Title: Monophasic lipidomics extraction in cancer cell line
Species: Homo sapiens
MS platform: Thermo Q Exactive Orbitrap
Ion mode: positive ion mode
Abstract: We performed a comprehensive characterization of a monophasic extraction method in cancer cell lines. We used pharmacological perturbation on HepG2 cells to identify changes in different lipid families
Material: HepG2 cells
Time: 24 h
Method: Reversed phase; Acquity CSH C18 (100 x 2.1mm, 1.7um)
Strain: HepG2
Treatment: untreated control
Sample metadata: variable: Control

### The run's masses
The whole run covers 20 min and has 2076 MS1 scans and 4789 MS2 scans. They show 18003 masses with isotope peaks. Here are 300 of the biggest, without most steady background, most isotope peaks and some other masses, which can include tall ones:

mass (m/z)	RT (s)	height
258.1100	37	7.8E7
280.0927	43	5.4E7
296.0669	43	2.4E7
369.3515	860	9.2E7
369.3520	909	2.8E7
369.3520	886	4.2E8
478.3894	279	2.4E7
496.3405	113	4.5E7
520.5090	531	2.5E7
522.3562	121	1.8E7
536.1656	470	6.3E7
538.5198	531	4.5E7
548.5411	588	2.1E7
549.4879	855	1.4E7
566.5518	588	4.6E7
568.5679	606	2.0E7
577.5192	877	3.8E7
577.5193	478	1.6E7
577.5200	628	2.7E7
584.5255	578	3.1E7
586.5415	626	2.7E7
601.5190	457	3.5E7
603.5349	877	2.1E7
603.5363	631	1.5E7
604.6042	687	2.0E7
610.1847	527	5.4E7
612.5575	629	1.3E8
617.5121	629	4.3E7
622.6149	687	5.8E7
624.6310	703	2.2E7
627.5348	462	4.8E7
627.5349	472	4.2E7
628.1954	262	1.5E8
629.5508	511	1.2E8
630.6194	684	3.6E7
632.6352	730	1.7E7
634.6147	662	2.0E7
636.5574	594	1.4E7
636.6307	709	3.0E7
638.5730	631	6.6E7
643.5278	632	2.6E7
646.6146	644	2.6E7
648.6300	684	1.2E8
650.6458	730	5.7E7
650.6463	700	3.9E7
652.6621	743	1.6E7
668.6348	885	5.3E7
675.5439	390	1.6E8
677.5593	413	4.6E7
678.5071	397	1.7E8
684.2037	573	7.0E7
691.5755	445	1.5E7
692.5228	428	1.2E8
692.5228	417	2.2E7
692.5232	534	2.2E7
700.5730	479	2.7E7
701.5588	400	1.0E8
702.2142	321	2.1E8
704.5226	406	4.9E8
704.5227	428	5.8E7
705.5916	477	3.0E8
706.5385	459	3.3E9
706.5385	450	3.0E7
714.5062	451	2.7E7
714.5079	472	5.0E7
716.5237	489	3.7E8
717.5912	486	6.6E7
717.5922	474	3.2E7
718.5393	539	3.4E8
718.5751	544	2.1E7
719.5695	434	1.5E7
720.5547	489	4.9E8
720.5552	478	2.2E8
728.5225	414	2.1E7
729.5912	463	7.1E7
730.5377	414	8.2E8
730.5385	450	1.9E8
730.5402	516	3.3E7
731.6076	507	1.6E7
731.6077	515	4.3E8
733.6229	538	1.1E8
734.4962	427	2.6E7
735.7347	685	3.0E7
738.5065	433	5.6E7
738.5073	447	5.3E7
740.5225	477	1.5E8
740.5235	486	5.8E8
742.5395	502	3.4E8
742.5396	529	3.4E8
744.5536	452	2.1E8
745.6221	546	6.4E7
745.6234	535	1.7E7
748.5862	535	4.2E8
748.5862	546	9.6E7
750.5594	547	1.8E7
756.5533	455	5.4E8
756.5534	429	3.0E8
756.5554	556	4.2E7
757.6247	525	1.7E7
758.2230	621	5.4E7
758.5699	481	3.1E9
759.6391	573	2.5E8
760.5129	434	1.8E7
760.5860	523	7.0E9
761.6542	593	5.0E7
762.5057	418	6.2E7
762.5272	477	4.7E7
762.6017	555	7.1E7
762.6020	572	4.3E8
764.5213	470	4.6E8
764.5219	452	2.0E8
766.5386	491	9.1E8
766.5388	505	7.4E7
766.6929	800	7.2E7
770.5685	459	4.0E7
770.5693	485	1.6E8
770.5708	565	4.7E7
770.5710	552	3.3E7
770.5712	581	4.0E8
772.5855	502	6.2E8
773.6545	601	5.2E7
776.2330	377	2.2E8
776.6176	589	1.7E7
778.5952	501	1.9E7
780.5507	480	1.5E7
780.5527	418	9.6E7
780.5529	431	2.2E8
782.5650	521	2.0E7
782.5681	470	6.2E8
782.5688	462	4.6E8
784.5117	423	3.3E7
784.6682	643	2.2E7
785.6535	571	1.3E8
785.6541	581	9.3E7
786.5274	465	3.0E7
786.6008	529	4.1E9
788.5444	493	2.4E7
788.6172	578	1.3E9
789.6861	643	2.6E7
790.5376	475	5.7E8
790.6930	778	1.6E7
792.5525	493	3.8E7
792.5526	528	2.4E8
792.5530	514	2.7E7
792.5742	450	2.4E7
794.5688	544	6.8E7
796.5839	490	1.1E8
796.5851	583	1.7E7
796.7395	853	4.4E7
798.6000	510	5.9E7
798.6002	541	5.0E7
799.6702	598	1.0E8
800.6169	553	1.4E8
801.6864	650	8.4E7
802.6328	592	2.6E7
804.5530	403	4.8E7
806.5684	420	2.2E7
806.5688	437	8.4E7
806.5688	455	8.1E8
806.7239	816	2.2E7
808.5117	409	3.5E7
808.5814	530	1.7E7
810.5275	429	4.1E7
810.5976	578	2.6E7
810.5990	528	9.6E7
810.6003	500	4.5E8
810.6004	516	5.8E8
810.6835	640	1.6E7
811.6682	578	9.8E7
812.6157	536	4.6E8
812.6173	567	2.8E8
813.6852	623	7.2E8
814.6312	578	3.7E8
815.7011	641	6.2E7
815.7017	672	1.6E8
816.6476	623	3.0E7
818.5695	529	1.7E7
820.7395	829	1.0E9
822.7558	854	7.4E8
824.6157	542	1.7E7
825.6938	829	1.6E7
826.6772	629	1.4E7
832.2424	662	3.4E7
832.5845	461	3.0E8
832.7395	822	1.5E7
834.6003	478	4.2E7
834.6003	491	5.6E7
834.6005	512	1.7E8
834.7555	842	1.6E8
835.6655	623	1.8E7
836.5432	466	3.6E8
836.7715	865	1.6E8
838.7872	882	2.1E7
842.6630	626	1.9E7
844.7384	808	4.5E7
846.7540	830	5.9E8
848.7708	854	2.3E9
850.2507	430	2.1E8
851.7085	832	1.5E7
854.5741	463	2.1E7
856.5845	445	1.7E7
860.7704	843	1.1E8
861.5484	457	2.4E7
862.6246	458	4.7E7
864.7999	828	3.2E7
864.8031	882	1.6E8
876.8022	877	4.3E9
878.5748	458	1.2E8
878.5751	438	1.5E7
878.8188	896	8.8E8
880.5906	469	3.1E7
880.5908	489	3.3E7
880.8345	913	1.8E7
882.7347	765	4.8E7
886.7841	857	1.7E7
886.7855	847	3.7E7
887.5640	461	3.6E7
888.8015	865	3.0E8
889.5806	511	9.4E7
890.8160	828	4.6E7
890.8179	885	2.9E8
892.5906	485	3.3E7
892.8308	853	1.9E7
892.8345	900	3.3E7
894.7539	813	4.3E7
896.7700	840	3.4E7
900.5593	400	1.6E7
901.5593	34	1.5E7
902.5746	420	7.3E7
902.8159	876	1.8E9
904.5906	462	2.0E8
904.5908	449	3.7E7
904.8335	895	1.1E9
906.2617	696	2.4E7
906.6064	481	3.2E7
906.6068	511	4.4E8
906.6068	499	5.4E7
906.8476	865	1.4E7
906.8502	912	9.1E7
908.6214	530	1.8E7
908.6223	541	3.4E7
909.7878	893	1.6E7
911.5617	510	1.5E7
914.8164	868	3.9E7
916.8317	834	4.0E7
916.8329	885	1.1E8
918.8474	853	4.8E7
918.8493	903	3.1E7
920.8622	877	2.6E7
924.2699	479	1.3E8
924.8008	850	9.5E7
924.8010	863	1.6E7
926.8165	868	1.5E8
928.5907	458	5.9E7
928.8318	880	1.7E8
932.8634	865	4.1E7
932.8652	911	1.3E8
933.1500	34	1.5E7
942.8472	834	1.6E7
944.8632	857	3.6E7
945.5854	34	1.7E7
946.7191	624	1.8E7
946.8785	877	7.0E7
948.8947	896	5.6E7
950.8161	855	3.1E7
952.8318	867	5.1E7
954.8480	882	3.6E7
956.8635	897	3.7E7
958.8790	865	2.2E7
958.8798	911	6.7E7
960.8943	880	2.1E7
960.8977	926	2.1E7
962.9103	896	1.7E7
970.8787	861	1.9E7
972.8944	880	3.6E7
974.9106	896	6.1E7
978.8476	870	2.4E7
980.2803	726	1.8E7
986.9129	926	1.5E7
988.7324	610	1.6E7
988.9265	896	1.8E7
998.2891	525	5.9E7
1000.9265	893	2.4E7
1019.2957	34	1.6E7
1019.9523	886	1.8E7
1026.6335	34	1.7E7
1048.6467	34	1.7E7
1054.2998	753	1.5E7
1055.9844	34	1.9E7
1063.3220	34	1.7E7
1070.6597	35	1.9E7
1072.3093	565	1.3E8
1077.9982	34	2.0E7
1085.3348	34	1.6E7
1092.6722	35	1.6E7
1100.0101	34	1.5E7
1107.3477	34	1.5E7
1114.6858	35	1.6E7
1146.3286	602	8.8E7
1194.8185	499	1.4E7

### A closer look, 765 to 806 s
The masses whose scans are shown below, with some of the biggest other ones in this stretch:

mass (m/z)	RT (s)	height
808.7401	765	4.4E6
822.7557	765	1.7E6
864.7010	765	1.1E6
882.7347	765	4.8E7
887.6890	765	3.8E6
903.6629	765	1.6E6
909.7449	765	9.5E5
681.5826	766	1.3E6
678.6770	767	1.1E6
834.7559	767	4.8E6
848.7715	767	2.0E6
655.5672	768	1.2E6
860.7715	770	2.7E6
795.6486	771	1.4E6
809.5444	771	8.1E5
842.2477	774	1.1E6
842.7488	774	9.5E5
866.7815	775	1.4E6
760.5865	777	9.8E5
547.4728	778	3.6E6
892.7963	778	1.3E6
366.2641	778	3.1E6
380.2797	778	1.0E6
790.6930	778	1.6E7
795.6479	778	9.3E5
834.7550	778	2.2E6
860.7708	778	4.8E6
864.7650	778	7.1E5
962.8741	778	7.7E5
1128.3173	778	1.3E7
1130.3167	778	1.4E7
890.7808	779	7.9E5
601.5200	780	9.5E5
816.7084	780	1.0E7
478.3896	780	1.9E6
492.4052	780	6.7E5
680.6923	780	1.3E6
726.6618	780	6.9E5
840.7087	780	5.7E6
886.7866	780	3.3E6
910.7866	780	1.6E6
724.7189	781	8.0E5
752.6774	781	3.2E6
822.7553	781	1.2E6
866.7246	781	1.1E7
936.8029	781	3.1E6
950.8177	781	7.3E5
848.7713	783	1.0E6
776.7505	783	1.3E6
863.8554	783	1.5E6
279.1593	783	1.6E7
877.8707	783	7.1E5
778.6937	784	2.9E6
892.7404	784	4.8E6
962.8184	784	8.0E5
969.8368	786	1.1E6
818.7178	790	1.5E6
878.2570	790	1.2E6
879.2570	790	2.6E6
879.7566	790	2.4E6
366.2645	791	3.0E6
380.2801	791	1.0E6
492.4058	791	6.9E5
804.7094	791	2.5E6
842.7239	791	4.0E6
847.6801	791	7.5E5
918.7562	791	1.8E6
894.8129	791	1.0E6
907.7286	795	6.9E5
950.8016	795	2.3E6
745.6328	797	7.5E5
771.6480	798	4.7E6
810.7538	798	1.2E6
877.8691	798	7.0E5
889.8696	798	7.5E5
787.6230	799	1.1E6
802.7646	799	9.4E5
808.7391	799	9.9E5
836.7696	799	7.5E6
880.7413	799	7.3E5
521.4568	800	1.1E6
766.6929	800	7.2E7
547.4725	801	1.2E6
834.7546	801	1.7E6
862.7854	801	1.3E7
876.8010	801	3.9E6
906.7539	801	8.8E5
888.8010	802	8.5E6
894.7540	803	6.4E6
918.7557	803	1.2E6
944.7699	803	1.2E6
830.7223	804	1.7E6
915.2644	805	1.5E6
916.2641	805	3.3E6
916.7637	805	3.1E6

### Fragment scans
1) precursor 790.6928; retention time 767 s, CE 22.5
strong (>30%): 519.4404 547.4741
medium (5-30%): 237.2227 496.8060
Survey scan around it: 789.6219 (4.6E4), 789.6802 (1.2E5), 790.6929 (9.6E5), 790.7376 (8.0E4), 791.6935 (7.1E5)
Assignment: Level 3: TG 46:3 | C49H88O6 | [M+NH4]+.
Annotated peaks: 547.4741 = C35H63O4+ | 519.4404 = C33H59O4+ | 237.2227 = C16H29O+

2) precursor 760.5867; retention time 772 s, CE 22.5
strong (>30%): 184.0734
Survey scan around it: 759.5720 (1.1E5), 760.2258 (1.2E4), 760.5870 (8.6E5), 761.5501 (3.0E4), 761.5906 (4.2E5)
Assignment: PC 34:1, C42H82NO8P, [M+H]+; phosphatidylcholine by its class-specific fragments. Only the total of carbons and double bonds is known.
Annotated peaks: 184.0734 = C5H15NO4P+

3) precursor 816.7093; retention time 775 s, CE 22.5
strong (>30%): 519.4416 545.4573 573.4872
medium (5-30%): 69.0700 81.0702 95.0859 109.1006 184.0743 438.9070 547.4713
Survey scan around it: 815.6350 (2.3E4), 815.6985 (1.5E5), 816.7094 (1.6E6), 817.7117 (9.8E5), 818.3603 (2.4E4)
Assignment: Level 3: TG 48:4 | C51H90O6 | [M+NH4]+.
Annotated peaks: 573.4872 = C37H65O4+ | 547.4713 = C35H63O4+ | 545.4573 = C35H61O4+ | 519.4416 = C33H59O4+ | 109.1006 = C8H13+ | 95.0859 = C7H11+ | 81.0702 = C6H9+ | 69.0700 = C5H9+

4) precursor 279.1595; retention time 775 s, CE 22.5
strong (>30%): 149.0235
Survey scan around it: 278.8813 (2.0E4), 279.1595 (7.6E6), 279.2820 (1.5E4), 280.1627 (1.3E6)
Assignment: Ion C16H23O4+, likely [M+H]+ of C16H22O4; structure open. (p = 0.77). Class: Benzene and substituted derivatives.
Annotated peaks: 149.0235 = C8H5O3+
Chance of each structure for C16H22O4 [M+H]+: Dibutyl phthalate, CCCCOC(=O)c1ccccc1C(=O)OCCCC, p=0.44 | Diisobutyl phthalate, CC(C)COC(=O)c1ccccc1C(=O)OCC(C)C, p=0.07 | Butyl isobutyl phthalate, CCCCOC(=O)c1ccccc1C(=O)OCC(C)C, p=0.06 | Octyl hydrogen phthalate, CCCCCCCCOC(=O)c1ccccc1C(=O)O, p=0.05 | something else, p=0.38

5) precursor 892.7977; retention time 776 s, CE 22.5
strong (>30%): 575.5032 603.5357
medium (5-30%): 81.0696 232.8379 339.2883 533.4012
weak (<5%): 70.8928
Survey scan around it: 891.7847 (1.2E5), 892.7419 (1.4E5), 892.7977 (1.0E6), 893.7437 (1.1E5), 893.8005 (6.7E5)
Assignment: Best ion formula, uncertain: C55H106NO7+.
Annotated peaks: 603.5357 = C39H71O4+ | 575.5032 = C37H67O4+ | 339.2883 = C21H39O3+ | 81.0696 = C6H9+

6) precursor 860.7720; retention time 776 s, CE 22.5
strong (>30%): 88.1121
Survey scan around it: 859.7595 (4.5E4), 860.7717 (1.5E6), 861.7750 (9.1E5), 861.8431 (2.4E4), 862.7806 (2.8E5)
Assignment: Best ion formula, uncertain: C54H102NO6+. (p = 0.90)

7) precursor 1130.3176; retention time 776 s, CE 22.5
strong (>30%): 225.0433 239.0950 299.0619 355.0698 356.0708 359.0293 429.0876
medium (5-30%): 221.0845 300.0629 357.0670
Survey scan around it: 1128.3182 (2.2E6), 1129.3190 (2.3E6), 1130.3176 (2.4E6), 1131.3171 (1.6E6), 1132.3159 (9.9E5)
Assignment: Likely siloxane background ion. (p = 0.95)

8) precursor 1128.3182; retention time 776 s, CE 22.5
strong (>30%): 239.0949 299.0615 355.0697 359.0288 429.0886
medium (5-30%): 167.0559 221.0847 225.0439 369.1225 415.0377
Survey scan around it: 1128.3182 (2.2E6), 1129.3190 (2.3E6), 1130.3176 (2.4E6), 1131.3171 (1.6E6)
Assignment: Likely siloxane background ion. (p = 0.95)

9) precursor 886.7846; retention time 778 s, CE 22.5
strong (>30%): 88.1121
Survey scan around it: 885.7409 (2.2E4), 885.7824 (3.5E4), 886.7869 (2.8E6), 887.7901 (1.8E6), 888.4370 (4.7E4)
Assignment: The ion is C56H104NO6+. A better scan would help confirm this. (p = 0.90)

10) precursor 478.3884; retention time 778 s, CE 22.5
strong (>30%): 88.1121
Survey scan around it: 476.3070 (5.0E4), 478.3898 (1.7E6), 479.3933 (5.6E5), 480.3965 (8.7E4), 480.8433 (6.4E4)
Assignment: The ion is C29H52NO4+. (p = 0.97).
Annotated peaks: 88.1121 = C5H14N+

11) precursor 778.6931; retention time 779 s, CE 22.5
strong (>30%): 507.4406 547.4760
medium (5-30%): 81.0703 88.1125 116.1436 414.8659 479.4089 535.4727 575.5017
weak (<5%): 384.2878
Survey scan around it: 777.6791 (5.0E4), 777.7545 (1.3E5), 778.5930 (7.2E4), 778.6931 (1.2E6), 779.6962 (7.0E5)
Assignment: The ion is C48H92NO6+. (p = 0.99). Class: Glycerolipids.
Annotated peaks: 575.5017 = C37H67O4+ | 535.4727 = C34H63O4+ | 507.4406 = C32H59O4+ | 479.4089 = C30H55O4+ | 81.0703 = C6H9+

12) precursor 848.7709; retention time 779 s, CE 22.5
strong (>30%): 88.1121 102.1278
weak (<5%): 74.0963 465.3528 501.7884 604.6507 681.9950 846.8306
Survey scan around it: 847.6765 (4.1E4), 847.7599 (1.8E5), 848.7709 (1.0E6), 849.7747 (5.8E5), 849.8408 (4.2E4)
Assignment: The ion is C53H102NO6+. (p = 0.96) Class: Glycerolipids.

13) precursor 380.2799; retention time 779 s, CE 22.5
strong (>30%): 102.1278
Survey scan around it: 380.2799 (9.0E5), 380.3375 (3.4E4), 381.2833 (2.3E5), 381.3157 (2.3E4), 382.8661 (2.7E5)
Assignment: Best ion formula, uncertain: C22H38NO4+. (p = 0.84).
Annotated peaks: 102.1278 = C6H16N+

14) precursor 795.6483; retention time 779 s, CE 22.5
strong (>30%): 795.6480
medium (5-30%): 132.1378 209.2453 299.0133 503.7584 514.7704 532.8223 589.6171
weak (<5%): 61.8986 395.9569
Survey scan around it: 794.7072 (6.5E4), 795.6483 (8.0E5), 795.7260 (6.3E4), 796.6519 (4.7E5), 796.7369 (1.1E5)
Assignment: This mass peaks at the same time as that of scan 1, and together they fit one molecule, C49H88O6, as [M+NH4]+ there and [M+Na]+ here. The ion is then C49H88NaO6+.

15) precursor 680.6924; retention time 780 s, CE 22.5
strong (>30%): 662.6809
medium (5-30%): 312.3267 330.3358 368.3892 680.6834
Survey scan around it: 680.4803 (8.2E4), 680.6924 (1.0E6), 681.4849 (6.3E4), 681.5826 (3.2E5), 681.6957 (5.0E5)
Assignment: Likely the lipid Cer 44:0;O2 (C44H89NO3, [M+H]+). (p = 0.72).
Annotated peaks: 662.6809 = C44H88NO2+ (H2O lost) | 368.3892 = C24H50NO+ | 330.3358 = C20H44NO2+ | 312.3267 = C20H42NO+

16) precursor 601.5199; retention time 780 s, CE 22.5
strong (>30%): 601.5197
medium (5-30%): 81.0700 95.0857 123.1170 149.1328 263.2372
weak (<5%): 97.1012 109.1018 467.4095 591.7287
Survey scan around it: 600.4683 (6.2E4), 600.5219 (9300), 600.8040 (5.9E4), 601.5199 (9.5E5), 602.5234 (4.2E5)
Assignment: Ion C39H69O4+, likely [M+H-H2O]+ of C39H70O5; structure open. (p = 0.73).
Annotated peaks: 601.5197 = C39H69O4+ precursor | 467.4095 = C29H55O4+ | 263.2372 = C18H31O+ | 149.1328 = C11H17+ | 123.1170 = C9H15+ | 109.1018 = C8H13+ | 97.1012 = C7H13+ | 95.0857 = C7H11+ | 81.0700 = C6H9+

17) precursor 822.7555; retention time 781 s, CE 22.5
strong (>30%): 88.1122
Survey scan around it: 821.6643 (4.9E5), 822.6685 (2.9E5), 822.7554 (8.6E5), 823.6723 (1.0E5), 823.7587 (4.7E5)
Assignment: Best ion formula, uncertain: C51H100NO6+. (p = 0.84)

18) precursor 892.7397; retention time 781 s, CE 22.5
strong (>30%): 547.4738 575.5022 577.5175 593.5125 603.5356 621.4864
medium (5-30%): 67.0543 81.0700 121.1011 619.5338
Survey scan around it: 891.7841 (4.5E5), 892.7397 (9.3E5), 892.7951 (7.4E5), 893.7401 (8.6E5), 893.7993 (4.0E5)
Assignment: [M+NH4]+ of TG 54:8, C57H94O6 (rule-based lipid annotation).
Annotated peaks: 621.4864 = C41H65O4+ | 619.5338 = C42H69NO2+• | 603.5356 = C39H71O4+ | 593.5125 = C37H69O5+ | 577.5175 = C37H69O4+ | 575.5022 = C37H67O4+ | 547.4738 = C35H63O4+ | 121.1011 = C9H13+ | 81.0700 = C6H9+ | 67.0543 = C5H7+

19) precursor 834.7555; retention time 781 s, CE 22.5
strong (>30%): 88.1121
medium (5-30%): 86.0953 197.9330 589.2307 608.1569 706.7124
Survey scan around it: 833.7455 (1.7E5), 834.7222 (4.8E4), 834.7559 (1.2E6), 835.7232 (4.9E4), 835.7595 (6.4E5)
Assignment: Best ion formula, uncertain: C52H100NO6+. (p = 0.72)

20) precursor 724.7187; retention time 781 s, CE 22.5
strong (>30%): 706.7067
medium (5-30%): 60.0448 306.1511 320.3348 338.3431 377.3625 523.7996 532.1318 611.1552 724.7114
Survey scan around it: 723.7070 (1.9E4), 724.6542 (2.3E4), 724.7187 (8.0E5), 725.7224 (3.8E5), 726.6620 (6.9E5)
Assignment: Precursor loses H2O to 706.7067. By mass alone: 60.0448 C2H6NO+. No formula scored well. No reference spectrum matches.

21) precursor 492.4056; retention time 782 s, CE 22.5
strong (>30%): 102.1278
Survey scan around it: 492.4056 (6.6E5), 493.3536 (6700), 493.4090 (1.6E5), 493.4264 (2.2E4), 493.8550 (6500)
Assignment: Best ion formula, uncertain: C30H54NO4+. A better scan would help confirm this. (p = 0.70).
Annotated peaks: 102.1278 = C6H16N+

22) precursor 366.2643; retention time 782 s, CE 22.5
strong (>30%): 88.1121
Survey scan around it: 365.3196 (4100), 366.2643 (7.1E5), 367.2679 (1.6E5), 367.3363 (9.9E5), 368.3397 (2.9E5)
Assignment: The ion is C21H36NO4+. (p = 0.94).
Annotated peaks: 88.1121 = C5H14N+
Chance of each structure for C21H32O4 [M+NH4]+: CC(=O)C1(O)CCC2C3CCC4CC(O)CCC4(C)C3C(=O)CC21C, p=0.11 | something else, p=0.89

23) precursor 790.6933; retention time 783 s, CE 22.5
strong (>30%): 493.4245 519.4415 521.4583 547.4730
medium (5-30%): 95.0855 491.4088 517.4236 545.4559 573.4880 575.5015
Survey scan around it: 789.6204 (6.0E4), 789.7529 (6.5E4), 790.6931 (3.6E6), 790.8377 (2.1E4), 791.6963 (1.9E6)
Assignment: [M+NH4]+ of TG 46:3, C49H88O6 (rule-based lipid annotation).
Annotated peaks: 575.5015 = C37H67O4+ | 573.4880 = C37H65O4+ | 547.4730 = C35H63O4+ | 545.4559 = C35H61O4+ | 521.4583 = C33H61O4+ | 519.4415 = C33H59O4+ | 517.4236 = C33H57O4+ | 493.4245 = C31H57O4+ | 491.4088 = C31H55O4+ | 95.0855 = C7H11+

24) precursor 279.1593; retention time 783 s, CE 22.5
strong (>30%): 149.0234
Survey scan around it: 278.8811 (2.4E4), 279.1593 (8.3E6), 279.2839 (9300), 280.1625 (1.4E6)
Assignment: Ion C16H23O4+, likely [M+H]+ of C16H22O4; structure open. (p = 0.72). Class: Benzene and substituted derivatives.
Annotated peaks: 149.0234 = C8H5O3+
Chance of each structure for C16H22O4 [M+H]+: Dibutyl phthalate, CCCCOC(=O)c1ccccc1C(=O)OCCCC, p=0.44 | Diisobutyl phthalate, CC(C)COC(=O)c1ccccc1C(=O)OCC(C)C, p=0.06 | Butyl isobutyl phthalate, CCCCOC(=O)c1ccccc1C(=O)OCC(C)C, p=0.06 | Octyl hydrogen phthalate, CCCCCCCCOC(=O)c1ccccc1C(=O)O, p=0.04 | something else, p=0.40

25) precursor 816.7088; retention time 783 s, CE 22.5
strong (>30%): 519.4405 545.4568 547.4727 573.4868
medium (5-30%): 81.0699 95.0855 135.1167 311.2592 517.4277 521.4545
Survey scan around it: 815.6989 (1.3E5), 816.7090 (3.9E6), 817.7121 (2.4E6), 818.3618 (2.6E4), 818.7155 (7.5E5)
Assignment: Level 3: TG 48:4 | C51H90O6 | [M+NH4]+.
Annotated peaks: 573.4868 = C37H65O4+ | 547.4727 = C35H63O4+ | 545.4568 = C35H61O4+ | 521.4545 = C33H61O4+ | 519.4405 = C33H59O4+ | 517.4277 = C33H57O4+ | 311.2592 = C19H35O3+ | 135.1167 = C10H15+ | 95.0855 = C7H11+ | 81.0699 = C6H9+

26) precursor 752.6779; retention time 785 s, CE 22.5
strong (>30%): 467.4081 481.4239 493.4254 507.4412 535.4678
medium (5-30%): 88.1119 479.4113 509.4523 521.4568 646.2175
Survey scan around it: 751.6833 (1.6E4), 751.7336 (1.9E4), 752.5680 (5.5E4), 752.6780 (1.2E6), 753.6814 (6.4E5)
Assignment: The ion is C46H90NO6+. (p = 1.00). Class: Glycerolipids.
Annotated peaks: 521.4568 = C33H61O4+ | 507.4412 = C32H59O4+ | 493.4254 = C31H57O4+ | 481.4239 = C30H57O4+ | 479.4113 = C30H55O4+ | 467.4081 = C29H55O4+

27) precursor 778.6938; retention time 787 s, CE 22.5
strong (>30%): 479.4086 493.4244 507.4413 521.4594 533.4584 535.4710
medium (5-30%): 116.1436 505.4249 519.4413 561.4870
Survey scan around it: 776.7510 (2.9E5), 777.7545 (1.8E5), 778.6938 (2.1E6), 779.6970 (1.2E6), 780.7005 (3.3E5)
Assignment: The ion is C48H92NO6+. (p = 0.98). Class: Glycerolipids.
Annotated peaks: 561.4870 = C36H65O4+ | 535.4710 = C34H63O4+ | 533.4584 = C34H61O4+ | 521.4594 = C33H61O4+ | 519.4413 = C33H59O4+ | 507.4413 = C32H59O4+ | 505.4249 = C32H57O4+ | 493.4244 = C31H57O4+ | 479.4086 = C30H55O4+

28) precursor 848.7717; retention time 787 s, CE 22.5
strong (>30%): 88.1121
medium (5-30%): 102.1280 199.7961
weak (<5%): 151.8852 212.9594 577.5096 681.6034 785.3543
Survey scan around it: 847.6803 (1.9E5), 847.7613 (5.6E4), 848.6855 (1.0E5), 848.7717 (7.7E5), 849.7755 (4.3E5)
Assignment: Best ion formula, uncertain: C53H102NO6+. (p = 0.83). Class: Glycerolipids.
Annotated peaks: 681.6034 = C42H81O6+

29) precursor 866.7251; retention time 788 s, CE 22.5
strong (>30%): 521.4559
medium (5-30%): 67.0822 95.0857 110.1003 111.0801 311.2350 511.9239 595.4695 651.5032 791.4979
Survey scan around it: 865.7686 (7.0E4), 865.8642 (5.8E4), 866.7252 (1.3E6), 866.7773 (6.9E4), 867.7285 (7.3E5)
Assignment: Ion C55H96NO6+, likely [M+NH4]+ of C55H92O6; structure open. (p = 0.97). Class: Glycerolipids.
Annotated peaks: 595.4695 = C39H63O4+ | 521.4559 = C33H61O4+ | 111.0801 = C7H11O+ | 95.0857 = C7H11+

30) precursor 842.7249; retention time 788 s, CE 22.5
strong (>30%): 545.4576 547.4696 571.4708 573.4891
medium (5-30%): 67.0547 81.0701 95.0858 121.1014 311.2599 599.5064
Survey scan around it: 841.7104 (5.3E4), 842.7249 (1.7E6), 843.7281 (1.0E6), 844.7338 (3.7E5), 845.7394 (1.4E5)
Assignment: Lipid: TG 50:5 (C53H92O6, [M+NH4]+).
Annotated peaks: 599.5064 = C39H67O4+ | 573.4891 = C37H65O4+ | 571.4708 = C37H63O4+ | 547.4696 = C35H63O4+ | 545.4576 = C35H61O4+ | 311.2599 = C19H35O3+ | 121.1014 = C9H13+ | 95.0858 = C7H11+ | 81.0701 = C6H9+ | 67.0547 = C5H7+

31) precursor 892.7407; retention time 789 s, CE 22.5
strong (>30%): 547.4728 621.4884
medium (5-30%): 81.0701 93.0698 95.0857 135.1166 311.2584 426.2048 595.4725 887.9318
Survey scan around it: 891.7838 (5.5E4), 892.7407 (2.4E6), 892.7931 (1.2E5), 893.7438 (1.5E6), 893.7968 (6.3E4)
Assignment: [M+NH4]+ of TG 54:8, C57H94O6 (rule-based lipid annotation).
Annotated peaks: 621.4884 = C41H65O4+ | 595.4725 = C39H63O4+ | 547.4728 = C35H63O4+ | 311.2584 = C19H35O3+ | 135.1166 = C10H15+ | 95.0857 = C7H11+ | 93.0698 = C7H9+ | 81.0701 = C6H9+

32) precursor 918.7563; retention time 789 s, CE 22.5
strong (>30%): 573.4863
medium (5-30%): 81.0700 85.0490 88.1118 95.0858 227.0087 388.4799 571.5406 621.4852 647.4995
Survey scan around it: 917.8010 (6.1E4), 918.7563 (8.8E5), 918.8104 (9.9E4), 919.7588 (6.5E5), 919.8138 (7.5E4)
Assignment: The ion is C59H100NO6+. (p = 0.99). Class: Glycerolipids.
Annotated peaks: 647.4995 = C43H67O4+ | 621.4852 = C41H65O4+ | 573.4863 = C37H65O4+ | 95.0858 = C7H11+ | 81.0700 = C6H9+

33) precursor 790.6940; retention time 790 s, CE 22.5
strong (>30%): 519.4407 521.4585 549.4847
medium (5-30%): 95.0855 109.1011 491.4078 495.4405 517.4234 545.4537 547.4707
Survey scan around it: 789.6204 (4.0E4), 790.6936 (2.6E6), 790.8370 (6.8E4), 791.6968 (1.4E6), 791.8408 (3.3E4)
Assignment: [M+NH4]+ of TG 46:3, C49H88O6 (rule-based lipid annotation).
Annotated peaks: 549.4847 = C35H65O4+ | 547.4707 = C35H63O4+ | 545.4537 = C35H61O4+ | 521.4585 = C33H61O4+ | 519.4407 = C33H59O4+ | 517.4234 = C33H57O4+ | 495.4405 = C31H59O4+ | 491.4078 = C31H55O4+ | 109.1011 = C8H13+ | 95.0855 = C7H11+

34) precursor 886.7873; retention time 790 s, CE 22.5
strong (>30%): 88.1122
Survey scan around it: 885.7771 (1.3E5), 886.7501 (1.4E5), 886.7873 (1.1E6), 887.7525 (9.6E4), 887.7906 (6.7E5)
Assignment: Best ion formula, uncertain: C56H104NO6+. (p = 0.75) Class: Glycerolipids.

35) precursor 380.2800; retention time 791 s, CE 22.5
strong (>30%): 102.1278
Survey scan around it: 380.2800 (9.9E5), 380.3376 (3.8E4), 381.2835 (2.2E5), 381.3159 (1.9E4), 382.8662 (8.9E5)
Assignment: Best ion formula, uncertain: C22H38NO4+. A better scan would help confirm this. (p = 0.82).
Annotated peaks: 102.1278 = C6H16N+

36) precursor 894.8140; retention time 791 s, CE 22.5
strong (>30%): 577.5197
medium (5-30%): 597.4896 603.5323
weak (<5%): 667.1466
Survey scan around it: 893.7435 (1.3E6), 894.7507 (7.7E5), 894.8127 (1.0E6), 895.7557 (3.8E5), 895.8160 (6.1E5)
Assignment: Best ion formula, uncertain: C55H108NO7+.
Annotated peaks: 577.5197 = C37H69O4+

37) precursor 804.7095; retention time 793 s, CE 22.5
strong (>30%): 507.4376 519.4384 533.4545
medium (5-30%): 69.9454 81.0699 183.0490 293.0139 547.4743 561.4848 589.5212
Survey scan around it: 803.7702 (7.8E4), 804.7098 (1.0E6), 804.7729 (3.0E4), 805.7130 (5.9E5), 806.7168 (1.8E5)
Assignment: Level 3: TG 47:3 | C50H90O6 | [M+NH4]+.
Annotated peaks: 589.5212 = C38H69O4+ | 561.4848 = C36H65O4+ | 547.4743 = C35H63O4+ | 533.4545 = C34H61O4+ | 519.4384 = C33H59O4+ | 81.0699 = C6H9+

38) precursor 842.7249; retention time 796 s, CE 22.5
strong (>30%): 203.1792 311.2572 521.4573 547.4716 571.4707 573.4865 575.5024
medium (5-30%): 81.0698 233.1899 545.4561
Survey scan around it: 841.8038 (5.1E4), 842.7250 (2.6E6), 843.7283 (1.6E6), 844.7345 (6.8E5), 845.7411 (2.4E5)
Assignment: Level 3: TG 50:5 | C53H92O6 | [M+NH4]+.
Annotated peaks: 575.5024 = C37H67O4+ | 573.4865 = C37H65O4+ | 571.4707 = C37H63O4+ | 547.4716 = C35H63O4+ | 545.4561 = C35H61O4+ | 521.4573 = C33H61O4+ | 311.2572 = C19H35O3+ | 233.1899 = C16H25O+ | 203.1792 = C15H23+ | 81.0698 = C6H9+

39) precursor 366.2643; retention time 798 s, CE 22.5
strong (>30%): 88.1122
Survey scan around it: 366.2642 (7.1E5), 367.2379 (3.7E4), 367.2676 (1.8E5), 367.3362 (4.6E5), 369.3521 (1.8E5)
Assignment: Best ion formula, uncertain: C21H36NO4+. (p = 0.55).
Annotated peaks: 88.1122 = C5H14N+
Chance of each structure for C21H32O4 [M+NH4]+: CC(=O)C1(O)CCC2C3CCC4CC(O)CCC4(C)C3C(=O)CC21C, p=0.17 | something else, p=0.83

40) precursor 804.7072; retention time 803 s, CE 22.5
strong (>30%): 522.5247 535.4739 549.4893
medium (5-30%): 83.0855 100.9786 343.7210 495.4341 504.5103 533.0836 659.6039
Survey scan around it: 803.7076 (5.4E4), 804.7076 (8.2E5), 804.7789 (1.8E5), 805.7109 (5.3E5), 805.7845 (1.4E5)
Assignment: Best ion formula, uncertain: C50H94NO6+. (p = 0.72).
Annotated peaks: 549.4893 = C35H65O4+ | 535.4739 = C34H63O4+ | 522.5247 = C34H68NO2+ | 83.0855 = C6H11+

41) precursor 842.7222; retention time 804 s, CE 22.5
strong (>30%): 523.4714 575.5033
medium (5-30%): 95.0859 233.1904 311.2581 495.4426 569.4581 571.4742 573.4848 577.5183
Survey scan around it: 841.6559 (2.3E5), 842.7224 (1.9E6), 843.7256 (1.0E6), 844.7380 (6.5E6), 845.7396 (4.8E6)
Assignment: Lipid: TG 50:5 (C53H92O6, [M+NH4]+).
Annotated peaks: 577.5183 = C37H69O4+ | 575.5033 = C37H67O4+ | 573.4848 = C37H65O4+ | 571.4742 = C37H63O4+ | 569.4581 = C37H61O4+ | 523.4714 = C33H63O4+ | 495.4426 = C31H59O4+ | 311.2581 = C19H35O3+ | 233.1904 = C16H25O+ | 95.0859 = C7H11+

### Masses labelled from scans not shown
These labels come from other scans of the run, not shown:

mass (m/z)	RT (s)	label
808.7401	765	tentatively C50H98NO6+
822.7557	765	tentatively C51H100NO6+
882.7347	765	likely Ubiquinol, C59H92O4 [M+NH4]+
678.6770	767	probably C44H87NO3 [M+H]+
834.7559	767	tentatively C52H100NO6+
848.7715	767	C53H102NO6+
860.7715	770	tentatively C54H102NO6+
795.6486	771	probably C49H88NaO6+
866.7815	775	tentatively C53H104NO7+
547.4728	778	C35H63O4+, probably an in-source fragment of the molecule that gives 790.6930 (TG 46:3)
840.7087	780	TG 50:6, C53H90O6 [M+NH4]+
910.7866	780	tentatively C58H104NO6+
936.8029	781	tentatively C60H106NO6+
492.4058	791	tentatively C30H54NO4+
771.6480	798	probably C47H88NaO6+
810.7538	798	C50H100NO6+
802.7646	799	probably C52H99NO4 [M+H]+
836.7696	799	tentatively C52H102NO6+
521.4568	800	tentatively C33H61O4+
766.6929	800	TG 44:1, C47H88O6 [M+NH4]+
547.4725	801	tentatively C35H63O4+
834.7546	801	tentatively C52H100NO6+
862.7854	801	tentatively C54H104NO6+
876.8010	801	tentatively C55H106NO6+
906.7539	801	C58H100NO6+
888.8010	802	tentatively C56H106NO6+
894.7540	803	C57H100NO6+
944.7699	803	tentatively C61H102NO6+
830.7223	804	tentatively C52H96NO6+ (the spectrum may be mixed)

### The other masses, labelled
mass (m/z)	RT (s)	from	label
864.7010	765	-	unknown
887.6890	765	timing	probably [M+Na]+ of the molecule that gives 882.7347 (likely Ubiquinol)
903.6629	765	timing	probably [M+K]+ of the molecule that gives 882.7347 (likely Ubiquinol)
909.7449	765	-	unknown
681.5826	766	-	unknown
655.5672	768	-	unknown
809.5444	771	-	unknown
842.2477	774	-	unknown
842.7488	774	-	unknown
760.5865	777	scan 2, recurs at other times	PC 34:1, C42H82NO8P [M+H]+ (perhaps background, or a peak's tail)
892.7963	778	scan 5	tentatively C55H106NO7+
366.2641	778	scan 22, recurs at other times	C21H36NO4+ (perhaps background, or a peak's tail)
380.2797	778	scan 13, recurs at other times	tentatively C22H38NO4+ (perhaps background, or a peak's tail)
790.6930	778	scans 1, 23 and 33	TG 46:3, C49H88O6 [M+NH4]+
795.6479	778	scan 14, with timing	probably [M+Na]+ of the molecule that gives 790.6930 (TG 46:3)
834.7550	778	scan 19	tentatively C52H100NO6+
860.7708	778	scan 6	tentatively C54H102NO6+
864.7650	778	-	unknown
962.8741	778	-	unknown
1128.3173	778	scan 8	probably a siloxane background ion
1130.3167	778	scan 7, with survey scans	probably an isotope peak of 1128.3173
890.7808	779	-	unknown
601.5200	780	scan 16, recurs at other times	probably C39H70O5 [M+H-H2O]+ (perhaps background, or a peak's tail)
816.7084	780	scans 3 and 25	TG 48:4, C51H90O6 [M+NH4]+
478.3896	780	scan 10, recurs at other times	C29H52NO4+ (perhaps background, or a peak's tail)
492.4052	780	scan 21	tentatively C30H54NO4+
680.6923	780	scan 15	likely Cer 44:0;O2, C44H89NO3 [M+H]+
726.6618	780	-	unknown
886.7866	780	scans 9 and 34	probably C56H104NO6+
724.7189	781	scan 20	unknown
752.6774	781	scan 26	C46H90NO6+
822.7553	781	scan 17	tentatively C51H100NO6+
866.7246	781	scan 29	probably C55H92O6 [M+NH4]+
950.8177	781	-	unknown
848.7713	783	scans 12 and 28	C53H102NO6+
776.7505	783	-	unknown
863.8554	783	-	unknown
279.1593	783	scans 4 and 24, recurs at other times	probably C16H22O4 [M+H]+ (perhaps background, or a peak's tail)
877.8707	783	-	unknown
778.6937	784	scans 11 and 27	C48H92NO6+
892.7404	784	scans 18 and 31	TG 54:8, C57H94O6 [M+NH4]+
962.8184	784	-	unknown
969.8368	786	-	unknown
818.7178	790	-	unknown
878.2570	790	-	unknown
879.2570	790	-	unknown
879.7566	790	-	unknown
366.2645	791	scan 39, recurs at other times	tentatively C21H36NO4+ (perhaps background, or a peak's tail)
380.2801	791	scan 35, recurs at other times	tentatively C22H38NO4+ (perhaps background, or a peak's tail)
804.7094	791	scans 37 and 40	TG 47:3, C50H90O6 [M+NH4]+
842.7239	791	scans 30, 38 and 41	TG 50:5, C53H92O6 [M+NH4]+
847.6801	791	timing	probably [M+Na]+ of the molecule that gives 842.7239 (TG 50:5)
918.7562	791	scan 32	C59H100NO6+
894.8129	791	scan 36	tentatively C55H108NO7+
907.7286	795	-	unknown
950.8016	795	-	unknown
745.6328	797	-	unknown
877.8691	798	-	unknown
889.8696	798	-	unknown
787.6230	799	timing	probably [M+K]+ of the molecule that gives 766.6929 (TG 44:1)
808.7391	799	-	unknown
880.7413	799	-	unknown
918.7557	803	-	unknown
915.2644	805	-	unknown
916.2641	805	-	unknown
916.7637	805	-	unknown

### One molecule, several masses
- At 765 s, 3 masses probably come from one molecule, likely Ubiquinol (C59H92O4): 882.7347 [M+NH4]+, 887.6890 [M+Na]+ and 903.6629 [M+K]+.
- At 778 s, 3 masses probably come from one molecule, TG 46:3 (C49H88O6): 790.6930 [M+NH4]+, 795.6479 [M+Na]+ and 547.4728 fragment.
- At 791 s, 2 masses probably come from one molecule, TG 50:5 (C53H92O6): 842.7239 [M+NH4]+ and 847.6801 [M+Na]+.
- At 800 s, 2 masses probably come from one molecule, TG 44:1 (C47H88O6): 766.6929 [M+NH4]+ and 787.6230 [M+K]+.